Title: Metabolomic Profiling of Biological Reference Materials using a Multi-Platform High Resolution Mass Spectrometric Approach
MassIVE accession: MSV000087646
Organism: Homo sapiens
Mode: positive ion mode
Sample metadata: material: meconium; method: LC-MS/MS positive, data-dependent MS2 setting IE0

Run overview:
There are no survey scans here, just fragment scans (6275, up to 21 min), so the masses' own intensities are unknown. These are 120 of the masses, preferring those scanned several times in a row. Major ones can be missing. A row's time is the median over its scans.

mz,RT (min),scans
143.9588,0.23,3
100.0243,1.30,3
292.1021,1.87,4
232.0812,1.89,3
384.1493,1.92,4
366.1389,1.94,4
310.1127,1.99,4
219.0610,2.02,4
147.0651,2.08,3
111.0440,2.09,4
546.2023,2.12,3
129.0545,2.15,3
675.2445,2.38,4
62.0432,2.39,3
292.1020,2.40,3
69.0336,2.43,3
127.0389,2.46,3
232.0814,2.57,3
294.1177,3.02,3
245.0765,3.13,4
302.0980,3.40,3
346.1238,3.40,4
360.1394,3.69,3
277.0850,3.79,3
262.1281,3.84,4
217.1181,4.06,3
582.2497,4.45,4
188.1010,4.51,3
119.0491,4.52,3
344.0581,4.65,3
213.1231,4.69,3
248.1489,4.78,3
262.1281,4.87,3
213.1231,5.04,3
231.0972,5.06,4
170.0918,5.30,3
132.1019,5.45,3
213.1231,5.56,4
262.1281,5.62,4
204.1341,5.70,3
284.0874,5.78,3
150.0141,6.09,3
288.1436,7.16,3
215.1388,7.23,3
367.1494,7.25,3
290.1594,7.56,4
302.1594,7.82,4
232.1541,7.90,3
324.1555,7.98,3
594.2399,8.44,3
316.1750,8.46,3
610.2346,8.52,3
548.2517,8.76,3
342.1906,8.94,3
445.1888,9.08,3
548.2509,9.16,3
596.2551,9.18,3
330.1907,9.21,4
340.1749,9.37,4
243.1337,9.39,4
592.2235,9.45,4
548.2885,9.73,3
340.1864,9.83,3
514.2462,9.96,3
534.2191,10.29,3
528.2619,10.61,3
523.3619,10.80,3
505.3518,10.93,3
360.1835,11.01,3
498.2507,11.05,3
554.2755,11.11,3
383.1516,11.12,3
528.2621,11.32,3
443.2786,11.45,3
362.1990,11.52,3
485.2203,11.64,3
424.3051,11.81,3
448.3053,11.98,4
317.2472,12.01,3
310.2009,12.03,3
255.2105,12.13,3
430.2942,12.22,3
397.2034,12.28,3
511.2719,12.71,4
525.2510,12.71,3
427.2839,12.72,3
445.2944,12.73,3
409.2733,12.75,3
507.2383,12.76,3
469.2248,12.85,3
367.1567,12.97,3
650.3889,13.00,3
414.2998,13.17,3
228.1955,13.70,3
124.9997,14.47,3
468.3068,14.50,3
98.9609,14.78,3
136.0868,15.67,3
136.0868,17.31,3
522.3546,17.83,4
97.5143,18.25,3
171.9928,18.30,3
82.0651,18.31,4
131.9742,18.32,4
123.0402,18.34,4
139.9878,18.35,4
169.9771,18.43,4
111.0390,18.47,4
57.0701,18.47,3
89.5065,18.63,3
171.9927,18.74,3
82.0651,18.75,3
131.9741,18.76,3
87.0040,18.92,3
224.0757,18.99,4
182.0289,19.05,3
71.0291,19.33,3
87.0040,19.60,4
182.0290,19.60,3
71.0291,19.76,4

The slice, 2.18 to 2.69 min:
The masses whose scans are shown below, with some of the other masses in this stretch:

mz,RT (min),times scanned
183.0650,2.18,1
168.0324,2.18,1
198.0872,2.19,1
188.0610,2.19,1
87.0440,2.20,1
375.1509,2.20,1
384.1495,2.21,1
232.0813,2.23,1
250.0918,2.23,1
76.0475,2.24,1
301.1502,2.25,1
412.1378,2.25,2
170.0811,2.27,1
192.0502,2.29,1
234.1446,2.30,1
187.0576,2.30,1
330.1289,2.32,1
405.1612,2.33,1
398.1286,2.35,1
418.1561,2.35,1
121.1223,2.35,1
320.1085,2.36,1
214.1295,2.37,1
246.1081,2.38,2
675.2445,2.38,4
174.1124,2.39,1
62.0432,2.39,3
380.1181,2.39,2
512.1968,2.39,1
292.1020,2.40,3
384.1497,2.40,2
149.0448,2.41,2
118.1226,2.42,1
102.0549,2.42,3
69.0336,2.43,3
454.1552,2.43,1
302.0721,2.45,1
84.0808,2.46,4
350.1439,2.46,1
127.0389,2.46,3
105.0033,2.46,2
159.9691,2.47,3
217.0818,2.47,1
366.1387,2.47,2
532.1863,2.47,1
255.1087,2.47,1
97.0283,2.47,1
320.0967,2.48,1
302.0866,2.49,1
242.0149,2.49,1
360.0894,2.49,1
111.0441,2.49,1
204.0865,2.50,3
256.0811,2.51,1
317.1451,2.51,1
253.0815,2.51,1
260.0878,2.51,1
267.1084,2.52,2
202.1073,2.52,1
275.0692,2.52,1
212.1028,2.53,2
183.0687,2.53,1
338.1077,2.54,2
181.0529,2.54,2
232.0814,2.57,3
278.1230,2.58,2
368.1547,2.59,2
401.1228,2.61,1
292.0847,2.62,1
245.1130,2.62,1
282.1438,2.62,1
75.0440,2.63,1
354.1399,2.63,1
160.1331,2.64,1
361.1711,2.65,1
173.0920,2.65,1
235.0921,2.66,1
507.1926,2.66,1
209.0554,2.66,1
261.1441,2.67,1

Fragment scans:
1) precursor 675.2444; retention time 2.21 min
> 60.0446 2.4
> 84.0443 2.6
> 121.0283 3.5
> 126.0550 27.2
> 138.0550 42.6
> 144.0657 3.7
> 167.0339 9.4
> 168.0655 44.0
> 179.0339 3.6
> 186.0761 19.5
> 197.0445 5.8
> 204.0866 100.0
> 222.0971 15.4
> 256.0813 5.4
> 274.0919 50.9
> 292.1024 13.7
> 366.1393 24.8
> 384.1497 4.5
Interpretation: [M+H]+ of C25H42N2O19: 3'-SLN, CC(=O)NC1C(O)OC(CO)C(OC2OC(CO)C(O)C(OC3(C(=O)O)CC(O)C(NC(C)=O)C(C(O)C(O)CO)O3)C2O)C1O, or an isomer much like it.
Fragment ions:
  m/z 384.1497 C14H26NO11+
  m/z 366.1393 C14H24NO10+
  m/z 292.1024 C11H18NO8+
  m/z 274.0919 C11H16NO7+
  m/z 256.0813 C11H14NO6+
  m/z 222.0971 C8H16NO6+
  m/z 204.0866 C8H14NO5+
  m/z 197.0445 C9H9O5+
  m/z 186.0761 C8H12NO4+
  m/z 168.0655 C8H10NO3+
  m/z 167.0339 C8H7O4+
  m/z 138.0550 C7H8NO2+
  m/z 126.0550 C6H8NO2+

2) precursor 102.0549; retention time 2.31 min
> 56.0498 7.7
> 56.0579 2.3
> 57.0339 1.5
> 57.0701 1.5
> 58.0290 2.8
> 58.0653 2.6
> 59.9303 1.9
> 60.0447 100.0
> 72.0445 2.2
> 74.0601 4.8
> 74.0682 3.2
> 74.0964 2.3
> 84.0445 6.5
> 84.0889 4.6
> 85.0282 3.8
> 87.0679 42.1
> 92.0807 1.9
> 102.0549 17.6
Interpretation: Composition C4H8NO2+; not identified further.
Fragment ions:
  m/z 102.0549 precursor
  m/z 84.0445 C4H6NO+
  m/z 74.0601 C3H8NO+
  m/z 60.0447 C2H6NO+
  m/z 56.0498 C3H6N+

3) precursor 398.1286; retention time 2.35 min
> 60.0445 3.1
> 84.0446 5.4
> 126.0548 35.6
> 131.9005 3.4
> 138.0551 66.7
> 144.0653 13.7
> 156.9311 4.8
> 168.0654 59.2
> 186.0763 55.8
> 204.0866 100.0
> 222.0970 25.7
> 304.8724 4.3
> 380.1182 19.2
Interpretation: Tentatively beta-GlcpA-(1->3)-GalpNAc, CC(=O)NC1C(O)OC(CO)C(O)C1OC1OC(C(=O)O)C(O)C(O)C1O or a related isomer (C14H23NO12, [M+H]+). Class: Organooxygen compounds.
Fragment ions:
  m/z 380.1182 C14H22NO11+
  m/z 222.0970 C8H16NO6+
  m/z 204.0866 C8H14NO5+
  m/z 186.0763 C8H12NO4+
  m/z 168.0654 C8H10NO3+
  m/z 144.0653 C6H10NO3+
  m/z 138.0551 C7H8NO2+
  m/z 126.0548 C6H8NO2+
  m/z 84.0446 C4H6NO+

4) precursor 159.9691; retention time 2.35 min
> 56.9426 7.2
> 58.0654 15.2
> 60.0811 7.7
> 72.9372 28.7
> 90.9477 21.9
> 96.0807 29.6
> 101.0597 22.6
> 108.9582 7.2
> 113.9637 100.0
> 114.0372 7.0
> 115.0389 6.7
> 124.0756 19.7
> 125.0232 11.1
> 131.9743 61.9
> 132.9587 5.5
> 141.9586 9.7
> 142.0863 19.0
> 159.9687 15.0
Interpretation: Reads as inorganic or metal-containing ion.

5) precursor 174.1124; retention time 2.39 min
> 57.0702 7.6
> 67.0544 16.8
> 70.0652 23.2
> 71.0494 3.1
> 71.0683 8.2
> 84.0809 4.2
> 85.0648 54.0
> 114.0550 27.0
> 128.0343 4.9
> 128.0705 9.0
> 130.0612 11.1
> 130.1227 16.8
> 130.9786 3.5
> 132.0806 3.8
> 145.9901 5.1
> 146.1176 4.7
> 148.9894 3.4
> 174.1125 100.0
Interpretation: Composition C8H16NO3+; not identified further.
Fragment ions:
  m/z 174.1125 precursor
  m/z 146.1176 C7H16NO2+
  m/z 130.1227 C7H16NO+
  m/z 128.0705 C6H10NO2+
  m/z 114.0550 C5H8NO2+
  m/z 85.0648 C5H9O+
  m/z 84.0809 C5H10N+
  m/z 71.0494 C4H7O+
  m/z 70.0652 C4H8N+
  m/z 67.0544 C5H7+
  m/z 57.0702 C4H9+

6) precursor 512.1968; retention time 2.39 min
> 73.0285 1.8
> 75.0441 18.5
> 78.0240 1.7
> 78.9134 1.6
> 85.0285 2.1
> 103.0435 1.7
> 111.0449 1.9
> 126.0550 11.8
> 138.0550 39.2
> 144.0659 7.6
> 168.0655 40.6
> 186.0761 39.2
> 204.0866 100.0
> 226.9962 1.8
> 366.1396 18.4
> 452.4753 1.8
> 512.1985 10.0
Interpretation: Tentatively globo-H, CC(=O)NC1C(O)OC(CO)C(O)C1OC1OC(CO)C(O)C(O)C1OC1OC(C)C(O)C(O)C1O or a related isomer (C20H35NO15, [M+H-H2O]+). Class: Organooxygen compounds.
Possible structures for C20H35NO15 [M+H-H2O]+ (probability):
  globo-H, CC(=O)NC1C(O)OC(CO)C(O)C1OC1OC(CO)C(O)C(O)C1OC1OC(C)C(O)C(O)C1O 0.31
  Glycan Le-X Trisaccharide, CC(=O)NC1C(O)OC(CO)C(OC2OC(CO)C(O)C(O)C2O)C1OC1OC(C)C(O)C(O)C1O 0.08
  Glycan Le-A Trisaccharide, CC(=O)NC1C(O)OC(CO)C(OC2OC(C)C(O)C(O)C2O)C1OC1OC(CO)C(O)C(O)C1O 0.06
  not listed 0.55
Fragment ions:
  m/z 512.1985 precursor
  m/z 366.1396 C14H24NO10+
  m/z 204.0866 C8H14NO5+
  m/z 186.0761 C8H12NO4+
  m/z 168.0655 C8H10NO3+
  m/z 144.0659 C6H10NO3+
  m/z 138.0550 C7H8NO2+
  m/z 126.0550 C6H8NO2+
  m/z 75.0441 C3H7O2+

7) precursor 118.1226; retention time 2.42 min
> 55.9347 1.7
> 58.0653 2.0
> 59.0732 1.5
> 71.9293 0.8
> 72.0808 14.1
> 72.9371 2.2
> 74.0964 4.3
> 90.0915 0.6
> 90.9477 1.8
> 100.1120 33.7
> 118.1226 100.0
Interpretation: Likely N,N-Diethylethanolamine, CCN(CC)CCO (C6H15NO, [M+H]+). Class: Organonitrogen compounds.
Possible structures for C6H15NO [M+H]+ (probability):
  N,N-Diethylethanolamine, CCN(CC)CCO 0.73
  not listed 0.27
Fragment ions:
  m/z 118.1226 precursor
  m/z 100.1120 C6H14N+
  m/z 74.0964 C4H12N+
  m/z 72.0808 C4H10N+
  m/z 58.0653 C3H8N+

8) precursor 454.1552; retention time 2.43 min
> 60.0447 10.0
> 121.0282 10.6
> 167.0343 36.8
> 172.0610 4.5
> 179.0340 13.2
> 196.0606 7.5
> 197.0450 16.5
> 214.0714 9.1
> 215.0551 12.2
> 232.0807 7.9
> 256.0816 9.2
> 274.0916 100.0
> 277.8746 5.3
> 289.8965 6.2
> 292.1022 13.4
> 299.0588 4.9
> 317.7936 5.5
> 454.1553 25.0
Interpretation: Composition C17H28NO13+; not identified further. Class: Organooxygen compounds.
Fragment ions:
  m/z 454.1553 precursor
  m/z 292.1022 C11H18NO8+
  m/z 274.0916 C11H16NO7+
  m/z 256.0816 C11H14NO6+
  m/z 232.0807 C9H14NO6+
  m/z 215.0551 C9H11O6+
  m/z 214.0714 C9H12NO5+
  m/z 197.0450 C9H9O5+
  m/z 196.0606 C9H10NO4+
  m/z 179.0340 C9H7O4+
  m/z 172.0610 C7H10NO4+
  m/z 167.0343 C8H7O4+
  m/z 121.0282 C7H5O2+
  m/z 60.0447 C2H6NO+

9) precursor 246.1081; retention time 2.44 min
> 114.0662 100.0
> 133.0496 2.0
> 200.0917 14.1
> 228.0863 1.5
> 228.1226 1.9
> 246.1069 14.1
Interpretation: C9H16N3O5+; most likely C9H15N3O5 as [M+H]+. No structure assigned.
Possible structures (probability):
  CC(O)c1cn(C2OC(CO)C(O)C2O)nn1 as [M+H]+ 0.07
  Zebularine, O=c1ncccn1C1OC(CO)C(O)C1O as [M+NH4]+ 0.04
  not listed 0.89
Fragment ions:
  m/z 246.1069 precursor
  m/z 114.0662 C4H8N3O+

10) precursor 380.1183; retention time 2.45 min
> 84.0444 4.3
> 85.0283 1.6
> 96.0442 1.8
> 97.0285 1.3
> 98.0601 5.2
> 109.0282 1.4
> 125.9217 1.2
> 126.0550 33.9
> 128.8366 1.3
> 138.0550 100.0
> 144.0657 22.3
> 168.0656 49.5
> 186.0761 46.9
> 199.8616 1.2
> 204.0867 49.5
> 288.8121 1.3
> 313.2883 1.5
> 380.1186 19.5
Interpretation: Appears at about the same time as scan 3, and together they fit one molecule, C14H23NO12, as [M+H]+ there and [M+H-H2O]+ here. That would make the ion C14H22NO11+.
Fragment ions:
  m/z 380.1186 precursor
  m/z 204.0867 C8H14NO5+
  m/z 186.0761 C8H12NO4+
  m/z 168.0656 C8H10NO3+
  m/z 144.0657 C6H10NO3+
  m/z 138.0550 C7H8NO2+
  m/z 126.0550 C6H8NO2+
  m/z 98.0601 C5H8NO+
  m/z 84.0444 C4H6NO+

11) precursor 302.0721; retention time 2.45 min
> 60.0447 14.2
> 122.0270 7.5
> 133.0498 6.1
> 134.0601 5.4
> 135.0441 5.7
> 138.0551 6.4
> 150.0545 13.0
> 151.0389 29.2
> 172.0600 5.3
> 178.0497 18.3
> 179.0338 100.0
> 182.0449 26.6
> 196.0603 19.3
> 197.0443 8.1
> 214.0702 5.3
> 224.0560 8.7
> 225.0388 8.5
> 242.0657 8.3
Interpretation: Low-mass fragments fit 60.0447 C2H6NO+. No confident formula. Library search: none.

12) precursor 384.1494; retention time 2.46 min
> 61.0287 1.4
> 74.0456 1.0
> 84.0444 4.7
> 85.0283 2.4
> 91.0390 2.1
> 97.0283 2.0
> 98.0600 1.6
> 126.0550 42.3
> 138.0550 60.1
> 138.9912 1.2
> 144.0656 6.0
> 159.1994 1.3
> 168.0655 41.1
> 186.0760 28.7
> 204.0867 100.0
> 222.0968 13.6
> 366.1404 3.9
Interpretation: [M+H]+ of C14H25NO11: Gal.beta.1-4GlcNAc, CC(=O)NC1C(O)OC(CO)C(OC2OC(CO)C(O)C(O)C2O)C1O, or an isomer much like it. Class: Organooxygen compounds.
Possible structures for C14H25NO11 [M+H]+ (probability):
  Gal.beta.1-4GlcNAc, CC(=O)NC1C(O)OC(CO)C(OC2OC(CO)C(O)C(O)C2O)C1O 0.28
  Glycan Lacto-N-biose, CC(=O)NC1C(O)OC(CO)C(O)C1OC1OC(CO)C(O)C(O)C1O 0.14
  beta-Galp-(1->6)-GlcNAcp, CC(=O)NC1C(O)OC(COC2OC(CO)C(O)C(O)C2O)C(O)C1O 0.07
  beta-GalpNAc-(1->2)-Galp, CC(=O)NC1C(OC2C(O)OC(CO)C(O)C2O)OC(CO)C(O)C1O 0.03
  not listed 0.48
Fragment ions:
  m/z 222.0968 C8H16NO6+
  m/z 204.0867 C8H14NO5+
  m/z 186.0760 C8H12NO4+
  m/z 168.0655 C8H10NO3+
  m/z 144.0656 C6H10NO3+
  m/z 138.0550 C7H8NO2+
  m/z 126.0550 C6H8NO2+
  m/z 84.0444 C4H6NO+

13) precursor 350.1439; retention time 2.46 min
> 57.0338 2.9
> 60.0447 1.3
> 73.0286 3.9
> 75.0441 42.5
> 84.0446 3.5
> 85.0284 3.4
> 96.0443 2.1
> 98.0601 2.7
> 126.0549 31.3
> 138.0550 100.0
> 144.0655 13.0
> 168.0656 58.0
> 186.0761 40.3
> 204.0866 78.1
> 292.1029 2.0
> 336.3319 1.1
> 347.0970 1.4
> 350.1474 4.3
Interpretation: Composition C14H24NO9+; not identified further.
Fragment ions:
  m/z 350.1474 precursor
  m/z 204.0866 C8H14NO5+
  m/z 186.0761 C8H12NO4+
  m/z 168.0656 C8H10NO3+
  m/z 144.0655 C6H10NO3+
  m/z 138.0550 C7H8NO2+
  m/z 126.0549 C6H8NO2+
  m/z 75.0441 C3H7O2+

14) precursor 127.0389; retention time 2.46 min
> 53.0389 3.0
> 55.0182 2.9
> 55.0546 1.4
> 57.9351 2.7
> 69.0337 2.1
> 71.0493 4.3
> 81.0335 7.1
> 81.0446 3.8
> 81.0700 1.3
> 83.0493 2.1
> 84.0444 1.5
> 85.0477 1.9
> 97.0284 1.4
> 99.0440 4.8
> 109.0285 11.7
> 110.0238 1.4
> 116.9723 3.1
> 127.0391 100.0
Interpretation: Composition C6H7O3+; not identified further. May be an in-source fragment.
Fragment ions:
  m/z 127.0391 precursor
  m/z 109.0285 C6H5O2+
  m/z 99.0440 C5H7O2+
  m/z 97.0284 C5H5O2+
  m/z 83.0493 C5H7O+
  m/z 81.0335 C5H5O+
  m/z 71.0493 C4H7O+
  m/z 69.0337 C4H5O+
  m/z 55.0546 C4H7+
  m/z 55.0182 C3H3O+
  m/z 53.0389 C4H5+

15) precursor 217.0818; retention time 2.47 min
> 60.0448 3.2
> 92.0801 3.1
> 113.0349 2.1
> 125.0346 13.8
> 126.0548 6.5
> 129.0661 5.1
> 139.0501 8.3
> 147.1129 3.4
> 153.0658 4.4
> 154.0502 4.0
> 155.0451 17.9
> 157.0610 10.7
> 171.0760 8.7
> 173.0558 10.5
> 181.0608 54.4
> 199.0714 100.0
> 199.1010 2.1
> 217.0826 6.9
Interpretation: C8H13N2O5+; most likely C8H12N2O5 as [M+H]+. No structure assigned. Class: Carboxylic acids and derivatives.
Fragment ions:
  m/z 217.0826 precursor
  m/z 199.0714 C8H11N2O4+
  m/z 181.0608 C8H9N2O3+
  m/z 173.0558 C6H9N2O4+
  m/z 171.0760 C7H11N2O3+
  m/z 157.0610 C6H9N2O3+
  m/z 155.0451 C6H7N2O3+
  m/z 153.0658 C7H9N2O2+
  m/z 139.0501 C6H7N2O2+
  m/z 129.0661 C5H9N2O2+
  m/z 126.0548 C6H8NO2+
  m/z 125.0346 C5H5N2O2+

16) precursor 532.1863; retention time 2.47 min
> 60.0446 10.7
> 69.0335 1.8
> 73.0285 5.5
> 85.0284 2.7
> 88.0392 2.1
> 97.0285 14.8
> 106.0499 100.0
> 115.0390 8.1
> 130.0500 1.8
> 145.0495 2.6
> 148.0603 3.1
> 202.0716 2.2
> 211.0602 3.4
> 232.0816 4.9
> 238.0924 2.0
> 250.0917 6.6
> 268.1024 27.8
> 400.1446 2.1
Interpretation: Formula only (level 4): ion C19H34NO16+; adduct uncertain.
Fragment ions:
  m/z 268.1024 C9H18NO8+
  m/z 250.0917 C9H16NO7+
  m/z 232.0816 C9H14NO6+
  m/z 115.0390 C5H7O3+
  m/z 106.0499 C3H8NO3+
  m/z 97.0285 C5H5O2+
  m/z 73.0285 C3H5O2+
  m/z 60.0446 C2H6NO+

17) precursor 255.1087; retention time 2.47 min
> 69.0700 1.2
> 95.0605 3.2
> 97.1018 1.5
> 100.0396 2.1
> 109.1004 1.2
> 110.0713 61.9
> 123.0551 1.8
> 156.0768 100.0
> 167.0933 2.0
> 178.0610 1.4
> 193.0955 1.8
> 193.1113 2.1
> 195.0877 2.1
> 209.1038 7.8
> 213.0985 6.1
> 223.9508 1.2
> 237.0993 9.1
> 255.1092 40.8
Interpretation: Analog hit: Ser-His | NC(CO)C(=O)NC(Cc1cnc[nH]1)C(=O)O | [M+H]+ | delta +12.0000 | +C. 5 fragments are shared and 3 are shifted. So [M+H]+ of C10H14N4O4. The formula is firmer than the structure.
Fragment ions:
  m/z 255.1092 precursor
  m/z 209.1038 C9H13N4O2+
  m/z 195.0877 C8H11N4O2+
  m/z 178.0610 C8H8N3O2+
  m/z 167.0933 C7H11N4O+
  m/z 156.0768 C6H10N3O2+
  m/z 123.0551 C6H7N2O+
  m/z 110.0713 C5H8N3+
  m/z 95.0605 C5H7N2+

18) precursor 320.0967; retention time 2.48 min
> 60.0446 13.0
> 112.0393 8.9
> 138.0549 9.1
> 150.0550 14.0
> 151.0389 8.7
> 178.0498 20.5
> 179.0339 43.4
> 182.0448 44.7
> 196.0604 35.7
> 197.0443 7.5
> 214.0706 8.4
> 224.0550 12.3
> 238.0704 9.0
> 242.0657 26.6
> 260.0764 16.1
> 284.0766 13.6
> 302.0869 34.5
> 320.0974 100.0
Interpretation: Composition C12H18NO9+; not identified further.
Fragment ions:
  m/z 320.0974 precursor
  m/z 302.0869 C12H16NO8+
  m/z 284.0766 C12H14NO7+
  m/z 260.0764 C10H14NO7+
  m/z 242.0657 C10H12NO6+
  m/z 238.0704 C11H12NO5+
  m/z 224.0550 C10H10NO5+
  m/z 214.0706 C9H12NO5+
  m/z 197.0443 C9H9O5+
  m/z 196.0604 C9H10NO4+
  m/z 182.0448 C8H8NO4+
  m/z 179.0339 C9H7O4+
  m/z 178.0498 C9H8NO3+
  m/z 151.0389 C8H7O3+
  m/z 150.0550 C8H8NO2+
  m/z 138.0549 C7H8NO2+
  m/z 112.0393 C5H6NO2+
  m/z 60.0446 C2H6NO+

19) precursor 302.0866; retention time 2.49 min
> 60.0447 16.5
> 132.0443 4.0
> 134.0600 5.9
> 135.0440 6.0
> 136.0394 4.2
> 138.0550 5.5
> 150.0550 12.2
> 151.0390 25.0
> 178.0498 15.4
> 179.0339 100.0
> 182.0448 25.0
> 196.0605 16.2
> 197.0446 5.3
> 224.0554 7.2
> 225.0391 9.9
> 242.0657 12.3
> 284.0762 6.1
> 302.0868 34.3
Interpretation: Composition C12H16NO8+; not identified further.
Fragment ions:
  m/z 302.0868 precursor
  m/z 284.0762 C12H14NO7+
  m/z 242.0657 C10H12NO6+
  m/z 225.0391 C10H9O6+
  m/z 224.0554 C10H10NO5+
  m/z 197.0446 C9H9O5+
  m/z 196.0605 C9H10NO4+
  m/z 182.0448 C8H8NO4+
  m/z 179.0339 C9H7O4+
  m/z 178.0498 C9H8NO3+
  m/z 151.0390 C8H7O3+
  m/z 150.0550 C8H8NO2+
  m/z 138.0550 C7H8NO2+
  m/z 136.0394 C7H6NO2+
  m/z 135.0440 C8H7O2+
  m/z 134.0600 C8H8NO+
  m/z 132.0443 C8H6NO+
  m/z 60.0447 C2H6NO+

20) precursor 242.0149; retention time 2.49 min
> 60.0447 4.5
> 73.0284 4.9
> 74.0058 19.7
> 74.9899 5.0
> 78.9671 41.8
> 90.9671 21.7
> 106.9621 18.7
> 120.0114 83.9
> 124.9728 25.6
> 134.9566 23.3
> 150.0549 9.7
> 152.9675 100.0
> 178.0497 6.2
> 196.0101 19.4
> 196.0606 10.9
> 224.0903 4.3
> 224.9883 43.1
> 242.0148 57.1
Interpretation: Likely 3-Mercaptolactate-cysteine disulfide, NC(CSSCC(O)C(=O)O)C(=O)O (C6H11NO5S2, [M+H]+). Class: Carboxylic acids and derivatives.
Possible structures for C6H11NO5S2 [M+H]+ (probability):
  3-Mercaptolactate-cysteine disulfide, NC(CSSCC(O)C(=O)O)C(=O)O 0.73
  not listed 0.27
Fragment ions:
  m/z 242.0148 precursor
  m/z 224.9883 C6H9O5S2+
  m/z 196.0101 C5H10NO3S2+
  m/z 152.9675 C3H5O3S2+
  m/z 134.9566 C3H3O2S2+
  m/z 124.9728 C2H5O2S2+
  m/z 120.0114 C3H6NO2S+
  m/z 106.9621 C2H3OS2+
  m/z 90.9671 C2H3S2+
  m/z 78.9671 CH3S2+
  m/z 74.9899 C2H3OS+
  m/z 74.0058 C2H4NS+
  m/z 73.0284 C3H5O2+
  m/z 60.0447 C2H6NO+

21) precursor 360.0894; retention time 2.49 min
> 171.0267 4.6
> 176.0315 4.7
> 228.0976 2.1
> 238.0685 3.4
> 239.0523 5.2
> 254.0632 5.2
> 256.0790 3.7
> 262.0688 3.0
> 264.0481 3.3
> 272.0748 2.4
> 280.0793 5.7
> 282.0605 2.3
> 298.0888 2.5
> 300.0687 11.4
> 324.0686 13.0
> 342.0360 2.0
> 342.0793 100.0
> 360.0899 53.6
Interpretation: C12H19NNaO10+; most likely C12H19NO10 as [M+Na]+. No structure assigned. Another ion of the same compound would help confirm this.
Fragment ions:
  m/z 360.0899 precursor
  m/z 342.0793 C12H17NNaO9+
  m/z 300.0687 C10H15NNaO8+
  m/z 280.0793 C11H15NNaO6+
  m/z 254.0632 C9H13NNaO6+
  m/z 239.0523 C9H12NaO6+
  m/z 176.0315 C7H7NNaO3+
  m/z 171.0267 C5H8NaO5+

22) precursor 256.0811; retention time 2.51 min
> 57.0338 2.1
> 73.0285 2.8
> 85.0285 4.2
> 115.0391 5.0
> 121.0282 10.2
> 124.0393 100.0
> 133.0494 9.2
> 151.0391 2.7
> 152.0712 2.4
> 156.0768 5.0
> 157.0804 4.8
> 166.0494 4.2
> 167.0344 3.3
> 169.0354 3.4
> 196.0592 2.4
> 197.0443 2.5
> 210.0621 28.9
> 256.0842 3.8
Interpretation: Likely ribosylnicotinic acid, O=C([O-])c1ccc[n+](C2OC(CO)C(O)C2O)c1 (C11H13NO6, [M+H]+). Class: Organooxygen compounds.
Possible structures for C11H13NO6 [M+H]+ (probability):
  ribosylnicotinic acid, O=C([O-])c1ccc[n+](C2OC(CO)C(O)C2O)c1 0.75
  O=C([O-])c1ccc[n+](C2OCC(O)C(O)C2O)c1 0.04
  not listed 0.21
Fragment ions:
  m/z 256.0842 precursor
  m/z 166.0494 C8H8NO3+
  m/z 133.0494 C5H9O4+ (piece *C1OC(CO)C(O)C1O)
  m/z 124.0393 C6H6NO2+ (piece *[n+]1cccc(C(=O)[O-])c1)
  m/z 121.0282 C7H5O2+
  m/z 115.0391 C5H7O3+
  m/z 85.0285 C4H5O2+

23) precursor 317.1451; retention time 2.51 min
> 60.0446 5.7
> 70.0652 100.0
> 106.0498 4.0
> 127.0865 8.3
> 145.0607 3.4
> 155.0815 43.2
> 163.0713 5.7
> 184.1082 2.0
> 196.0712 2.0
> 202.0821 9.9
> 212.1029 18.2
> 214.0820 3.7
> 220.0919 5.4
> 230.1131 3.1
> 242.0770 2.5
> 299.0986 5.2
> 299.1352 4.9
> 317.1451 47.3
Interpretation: C12H21N4O6+; most likely C12H20N4O6 as [M+H]+. No structure assigned. Class: Polypeptides.
Possible structures for C12H20N4O6 [M+H]+ (probability):
  O=C(CNC(=O)C1CCCN1)NCC(=O)NC(CO)C(=O)O (in silico) 0.24
  not listed 0.76
Fragment ions:
  m/z 317.1451 precursor
  m/z 299.1352 C12H19N4O5+
  m/z 220.0919 C7H14N3O5+
  m/z 212.1029 C9H14N3O3+
  m/z 202.0821 C7H12N3O4+
  m/z 163.0713 C5H11N2O4+
  m/z 155.0815 C7H11N2O2+
  m/z 127.0865 C6H11N2O+
  m/z 70.0652 C4H8N+
  m/z 60.0446 C2H6NO+

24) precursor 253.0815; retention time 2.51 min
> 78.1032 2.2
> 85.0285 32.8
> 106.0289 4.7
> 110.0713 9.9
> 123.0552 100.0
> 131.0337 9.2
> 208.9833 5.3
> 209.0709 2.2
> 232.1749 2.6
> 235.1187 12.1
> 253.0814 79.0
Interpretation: C11H13N2O5+; most likely C11H13N2O5 as [M]+. No structure assigned.
Possible structures for C11H13N2O5 [M]+ (probability):
  NC(=O)c1ccc[n+](C(CCC(=O)O)C(=O)O)c1 (in silico) 0.17
  not listed 0.83
Fragment ions:
  m/z 253.0814 precursor
  m/z 131.0337 C5H7O4+
  m/z 123.0552 C6H7N2O+
  m/z 106.0289 C6H4NO+
  m/z 85.0285 C4H5O2+

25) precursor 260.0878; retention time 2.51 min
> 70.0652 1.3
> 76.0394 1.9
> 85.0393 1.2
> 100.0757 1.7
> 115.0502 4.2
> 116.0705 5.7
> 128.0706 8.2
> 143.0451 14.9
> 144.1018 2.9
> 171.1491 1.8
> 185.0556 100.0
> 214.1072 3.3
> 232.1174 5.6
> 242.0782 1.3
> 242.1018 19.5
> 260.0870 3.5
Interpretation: C9H14N3O6+; most likely C9H13N3O6 as [M+H]+. No structure assigned. Class: Carboxylic acids and derivatives.
Fragment ions:
  m/z 260.0870 precursor
  m/z 185.0556 C7H9N2O4+
  m/z 143.0451 C5H7N2O3+
  m/z 128.0706 C6H10NO2+
  m/z 116.0705 C5H10NO2+
  m/z 115.0502 C4H7N2O2+

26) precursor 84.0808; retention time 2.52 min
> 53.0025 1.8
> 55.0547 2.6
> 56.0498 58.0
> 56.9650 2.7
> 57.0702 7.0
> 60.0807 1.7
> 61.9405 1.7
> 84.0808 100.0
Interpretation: Composition C5H10N+; not identified further.
Fragment ions:
  m/z 84.0808 precursor
  m/z 57.0702 C4H9+
  m/z 56.0498 C3H6N+
  m/z 55.0547 C4H7+

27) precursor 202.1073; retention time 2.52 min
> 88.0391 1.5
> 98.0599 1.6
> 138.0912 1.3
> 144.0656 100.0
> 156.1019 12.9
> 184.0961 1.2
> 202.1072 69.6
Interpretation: Composition C9H16NO4+; not identified further. Class: Carboxylic acids and derivatives.
Fragment ions:
  m/z 202.1072 precursor
  m/z 156.1019 C8H14NO2+
  m/z 144.0656 C6H10NO3+

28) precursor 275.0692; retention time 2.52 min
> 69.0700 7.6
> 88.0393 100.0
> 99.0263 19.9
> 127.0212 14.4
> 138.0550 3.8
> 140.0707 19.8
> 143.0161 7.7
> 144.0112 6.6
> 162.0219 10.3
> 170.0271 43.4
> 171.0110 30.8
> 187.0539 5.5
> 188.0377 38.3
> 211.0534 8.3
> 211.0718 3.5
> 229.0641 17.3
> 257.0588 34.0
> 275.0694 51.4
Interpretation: Composition C10H15N2O5S+; not identified further. Class: Carboxylic acids and derivatives.
Fragment ions:
  m/z 275.0694 precursor
  m/z 257.0588 C10H13N2O4S+
  m/z 229.0641 C9H13N2O3S+
  m/z 211.0534 C9H11N2O2S+
  m/z 188.0377 C7H10NO3S+
  m/z 187.0539 C7H11N2O2S+
  m/z 171.0110 C7H7O3S+
  m/z 170.0271 C7H8NO2S+
  m/z 162.0219 C5H8NO3S+
  m/z 144.0112 C5H6NO2S+
  m/z 143.0161 C6H7O2S+
  m/z 140.0707 C7H10NO2+
  m/z 127.0212 C6H7OS+
  m/z 99.0263 C5H7S+
  m/z 88.0393 C3H6NO2+
  m/z 69.0700 C5H9+

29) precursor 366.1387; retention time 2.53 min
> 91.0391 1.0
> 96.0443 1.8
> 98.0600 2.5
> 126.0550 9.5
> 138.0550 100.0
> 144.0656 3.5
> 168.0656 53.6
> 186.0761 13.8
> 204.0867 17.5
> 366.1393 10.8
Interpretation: Comes out with scan 12, and the two masses fit one molecule, C14H25NO11, as [M+H]+ there and [M+H-H2O]+ here. So this ion is probably C14H24NO10+.
Fragment ions:
  m/z 366.1393 precursor
  m/z 204.0867 C8H14NO5+
  m/z 186.0761 C8H12NO4+
  m/z 168.0656 C8H10NO3+
  m/z 138.0550 C7H8NO2+
  m/z 126.0550 C6H8NO2+

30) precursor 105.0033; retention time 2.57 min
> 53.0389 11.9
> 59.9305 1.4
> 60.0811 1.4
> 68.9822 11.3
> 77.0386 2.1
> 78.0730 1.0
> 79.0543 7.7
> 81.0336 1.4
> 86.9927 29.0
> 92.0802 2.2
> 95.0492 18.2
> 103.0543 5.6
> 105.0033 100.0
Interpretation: Mass differences fit H2O to 86.9927, 2 H2O to 68.9822. No confident formula. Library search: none.

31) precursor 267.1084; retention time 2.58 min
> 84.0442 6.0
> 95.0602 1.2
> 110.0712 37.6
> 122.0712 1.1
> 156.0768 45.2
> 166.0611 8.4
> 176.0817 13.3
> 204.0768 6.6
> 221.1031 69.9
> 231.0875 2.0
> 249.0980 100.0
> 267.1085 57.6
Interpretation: Composition C11H15N4O4+; not identified further. Class: Carboxylic acids and derivatives.
Possible structures (probability):
  O=C1CCC(C(=O)NC(Cc2cnc[nH]2)C(=O)O)N1 as [M+H]+ 0.06
  Glutamylhistidine, NC(CCC(=O)O)C(=O)NC(Cc1c[nH]cn1)C(=O)O as [M+H-H2O]+ 0.06
  not listed 0.88
Fragment ions:
  m/z 267.1085 precursor
  m/z 249.0980 C11H13N4O3+
  m/z 221.1031 C10H13N4O2+
  m/z 204.0768 C10H10N3O2+
  m/z 176.0817 C9H10N3O+
  m/z 166.0611 C7H8N3O2+
  m/z 156.0768 C6H10N3O2+
  m/z 110.0712 C5H8N3+
  m/z 84.0442 C4H6NO+

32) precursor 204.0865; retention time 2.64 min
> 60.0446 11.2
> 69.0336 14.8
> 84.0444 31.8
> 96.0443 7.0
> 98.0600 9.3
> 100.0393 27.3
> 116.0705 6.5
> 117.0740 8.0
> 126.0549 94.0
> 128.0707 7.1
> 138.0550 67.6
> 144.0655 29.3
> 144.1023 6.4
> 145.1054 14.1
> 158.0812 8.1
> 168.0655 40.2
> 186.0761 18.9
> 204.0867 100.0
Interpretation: Composition C8H14NO5+; not identified further. Class: Organooxygen compounds.
Fragment ions:
  m/z 204.0867 precursor
  m/z 186.0761 C8H12NO4+
  m/z 168.0655 C8H10NO3+
  m/z 158.0812 C7H12NO3+
  m/z 144.0655 C6H10NO3+
  m/z 138.0550 C7H8NO2+
  m/z 128.0707 C6H10NO2+
  m/z 126.0549 C6H8NO2+
  m/z 116.0705 C5H10NO2+
  m/z 100.0393 C4H6NO2+
  m/z 98.0600 C5H8NO+
  m/z 96.0443 C5H6NO+
  m/z 84.0444 C4H6NO+
  m/z 69.0336 C4H5O+
  m/z 60.0446 C2H6NO+

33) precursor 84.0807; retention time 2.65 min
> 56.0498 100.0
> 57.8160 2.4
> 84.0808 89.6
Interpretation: C5H10N+; most likely C5H9N as [M+H]+. No structure assigned. This scan alone may not settle the call.
Possible structures for C5H9N [M+H]+ (probability):
  Pentanenitrile, CCCCC#N 0.29
  2-Methylbutyronitrile, CCC(C)C#N 0.06
  1-methyl-1-azaspiro[2.2]pentane, CN1CC12CC2 0.03
  not listed 0.62
Fragment ions:
  m/z 84.0808 precursor
  m/z 56.0498 C3H6N+

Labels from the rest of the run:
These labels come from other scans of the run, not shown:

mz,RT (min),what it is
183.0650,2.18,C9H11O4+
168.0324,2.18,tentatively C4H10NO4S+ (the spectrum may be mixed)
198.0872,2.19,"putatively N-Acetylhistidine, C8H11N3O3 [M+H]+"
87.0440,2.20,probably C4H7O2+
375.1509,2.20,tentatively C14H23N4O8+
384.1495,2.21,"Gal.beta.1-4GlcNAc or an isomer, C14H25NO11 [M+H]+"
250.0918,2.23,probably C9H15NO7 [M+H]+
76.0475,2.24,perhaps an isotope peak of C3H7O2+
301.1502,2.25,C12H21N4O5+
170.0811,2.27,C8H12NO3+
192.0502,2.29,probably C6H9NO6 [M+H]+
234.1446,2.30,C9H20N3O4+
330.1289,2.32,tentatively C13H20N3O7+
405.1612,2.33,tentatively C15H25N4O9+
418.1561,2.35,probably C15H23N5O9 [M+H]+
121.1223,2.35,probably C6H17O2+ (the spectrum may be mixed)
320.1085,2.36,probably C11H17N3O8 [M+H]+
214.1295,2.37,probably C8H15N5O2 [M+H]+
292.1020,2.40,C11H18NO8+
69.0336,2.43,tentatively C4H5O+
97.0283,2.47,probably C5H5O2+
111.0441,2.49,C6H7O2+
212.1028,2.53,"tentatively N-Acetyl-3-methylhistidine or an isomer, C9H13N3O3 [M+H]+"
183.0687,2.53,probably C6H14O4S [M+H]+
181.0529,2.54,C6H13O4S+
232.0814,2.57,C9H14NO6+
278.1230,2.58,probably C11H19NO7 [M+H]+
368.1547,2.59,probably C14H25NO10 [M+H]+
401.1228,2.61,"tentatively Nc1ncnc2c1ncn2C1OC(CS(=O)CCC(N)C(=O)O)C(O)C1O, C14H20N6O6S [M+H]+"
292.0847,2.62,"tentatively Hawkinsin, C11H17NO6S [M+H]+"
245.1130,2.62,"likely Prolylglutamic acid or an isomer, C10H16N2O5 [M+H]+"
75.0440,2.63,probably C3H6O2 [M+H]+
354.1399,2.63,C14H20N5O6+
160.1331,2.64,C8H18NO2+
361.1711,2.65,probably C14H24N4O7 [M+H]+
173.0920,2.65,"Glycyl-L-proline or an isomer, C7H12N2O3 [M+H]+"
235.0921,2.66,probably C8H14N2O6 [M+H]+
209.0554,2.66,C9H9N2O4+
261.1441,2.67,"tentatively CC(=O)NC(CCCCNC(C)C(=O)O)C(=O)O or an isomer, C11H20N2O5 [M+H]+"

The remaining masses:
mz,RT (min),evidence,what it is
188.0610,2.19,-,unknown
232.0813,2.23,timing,probably [M+H-H2O]+ of the molecule that gives 250.0918 (C9H15NO7)
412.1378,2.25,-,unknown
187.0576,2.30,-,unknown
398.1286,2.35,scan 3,"tentatively beta-GlcpA-(1->3)-GalpNAc or an isomer, C14H23NO12 [M+H]+"
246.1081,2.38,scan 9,probably C9H15N3O5 [M+H]+
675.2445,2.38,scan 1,"3'-SLN or an isomer, C25H42N2O19 [M+H]+"
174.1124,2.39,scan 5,C8H16NO3+
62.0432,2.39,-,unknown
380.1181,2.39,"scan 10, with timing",probably [M+H-H2O]+ of the molecule that gives 398.1286 (tentatively beta-GlcpA-(1->3)-GalpNAc or an isomer)
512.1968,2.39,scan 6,"tentatively globo-H or an isomer, C20H35NO15 [M+H-H2O]+"
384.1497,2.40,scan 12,"Gal.beta.1-4GlcNAc or an isomer, C14H25NO11 [M+H]+"
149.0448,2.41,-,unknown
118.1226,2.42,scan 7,"likely N,N-Diethylethanolamine, C6H15NO [M+H]+, usually a lab contaminant"
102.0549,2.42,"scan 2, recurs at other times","C4H8NO2+ (perhaps background, or a peak's tail)"
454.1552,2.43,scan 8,C17H28NO13+
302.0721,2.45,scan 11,unknown
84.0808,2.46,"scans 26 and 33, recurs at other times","probably C5H9N [M+H]+ (perhaps background, or a peak's tail)"
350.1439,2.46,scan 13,C14H24NO9+
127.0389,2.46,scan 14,C6H7O3+
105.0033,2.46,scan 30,unknown
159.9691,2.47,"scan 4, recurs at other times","probably an inorganic or metal-containing ion (perhaps background, or a peak's tail)"
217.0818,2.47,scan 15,probably C8H12N2O5 [M+H]+
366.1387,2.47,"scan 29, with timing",probably [M+H-H2O]+ of the molecule that gives 384.1497 (Gal.beta.1-4GlcNAc or an isomer)
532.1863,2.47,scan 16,C19H34NO16+
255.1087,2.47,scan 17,probably C10H14N4O4 [M+H]+
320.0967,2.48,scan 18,C12H18NO9+
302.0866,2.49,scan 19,C12H16NO8+
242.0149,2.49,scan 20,"likely 3-Mercaptolactate-cysteine disulfide, C6H11NO5S2 [M+H]+"
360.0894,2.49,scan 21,probably C12H19NO10 [M+Na]+
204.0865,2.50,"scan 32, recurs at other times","C8H14NO5+ (perhaps background, or a peak's tail)"
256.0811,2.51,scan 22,"likely ribosylnicotinic acid, C11H13NO6 [M+H]+"
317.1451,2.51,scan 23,probably C12H20N4O6 [M+H]+
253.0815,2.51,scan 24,probably C11H13N2O5 [M]+
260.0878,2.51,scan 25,probably C9H13N3O6 [M+H]+
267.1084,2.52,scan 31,C11H15N4O4+
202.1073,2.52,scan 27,C9H16NO4+
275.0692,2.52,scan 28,C10H15N2O5S+
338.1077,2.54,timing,probably [M+H]+ of the molecule that gives 360.0894 (C12H19NO10)
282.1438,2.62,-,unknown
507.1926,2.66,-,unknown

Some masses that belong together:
- At 2.23 min, 2 masses probably come from one molecule, C9H15NO7: 250.0918 [M+H]+ and 232.0813 [M+H-H2O]+.
- At 2.35 min, 2 masses probably come from one molecule, tentatively beta-GlcpA-(1->3)-GalpNAc or an isomer (C14H23NO12): 398.1286 [M+H]+ and 380.1181 [M+H-H2O]+.
- At 2.40 min, 2 masses probably come from one molecule, Gal.beta.1-4GlcNAc or an isomer (C14H25NO11): 384.1497 [M+H]+ and 366.1387 [M+H-H2O]+.
- At 2.49 min, 2 masses probably come from one molecule, C12H19NO10: 360.0894 [M+Na]+ and 338.1077 [M+H]+.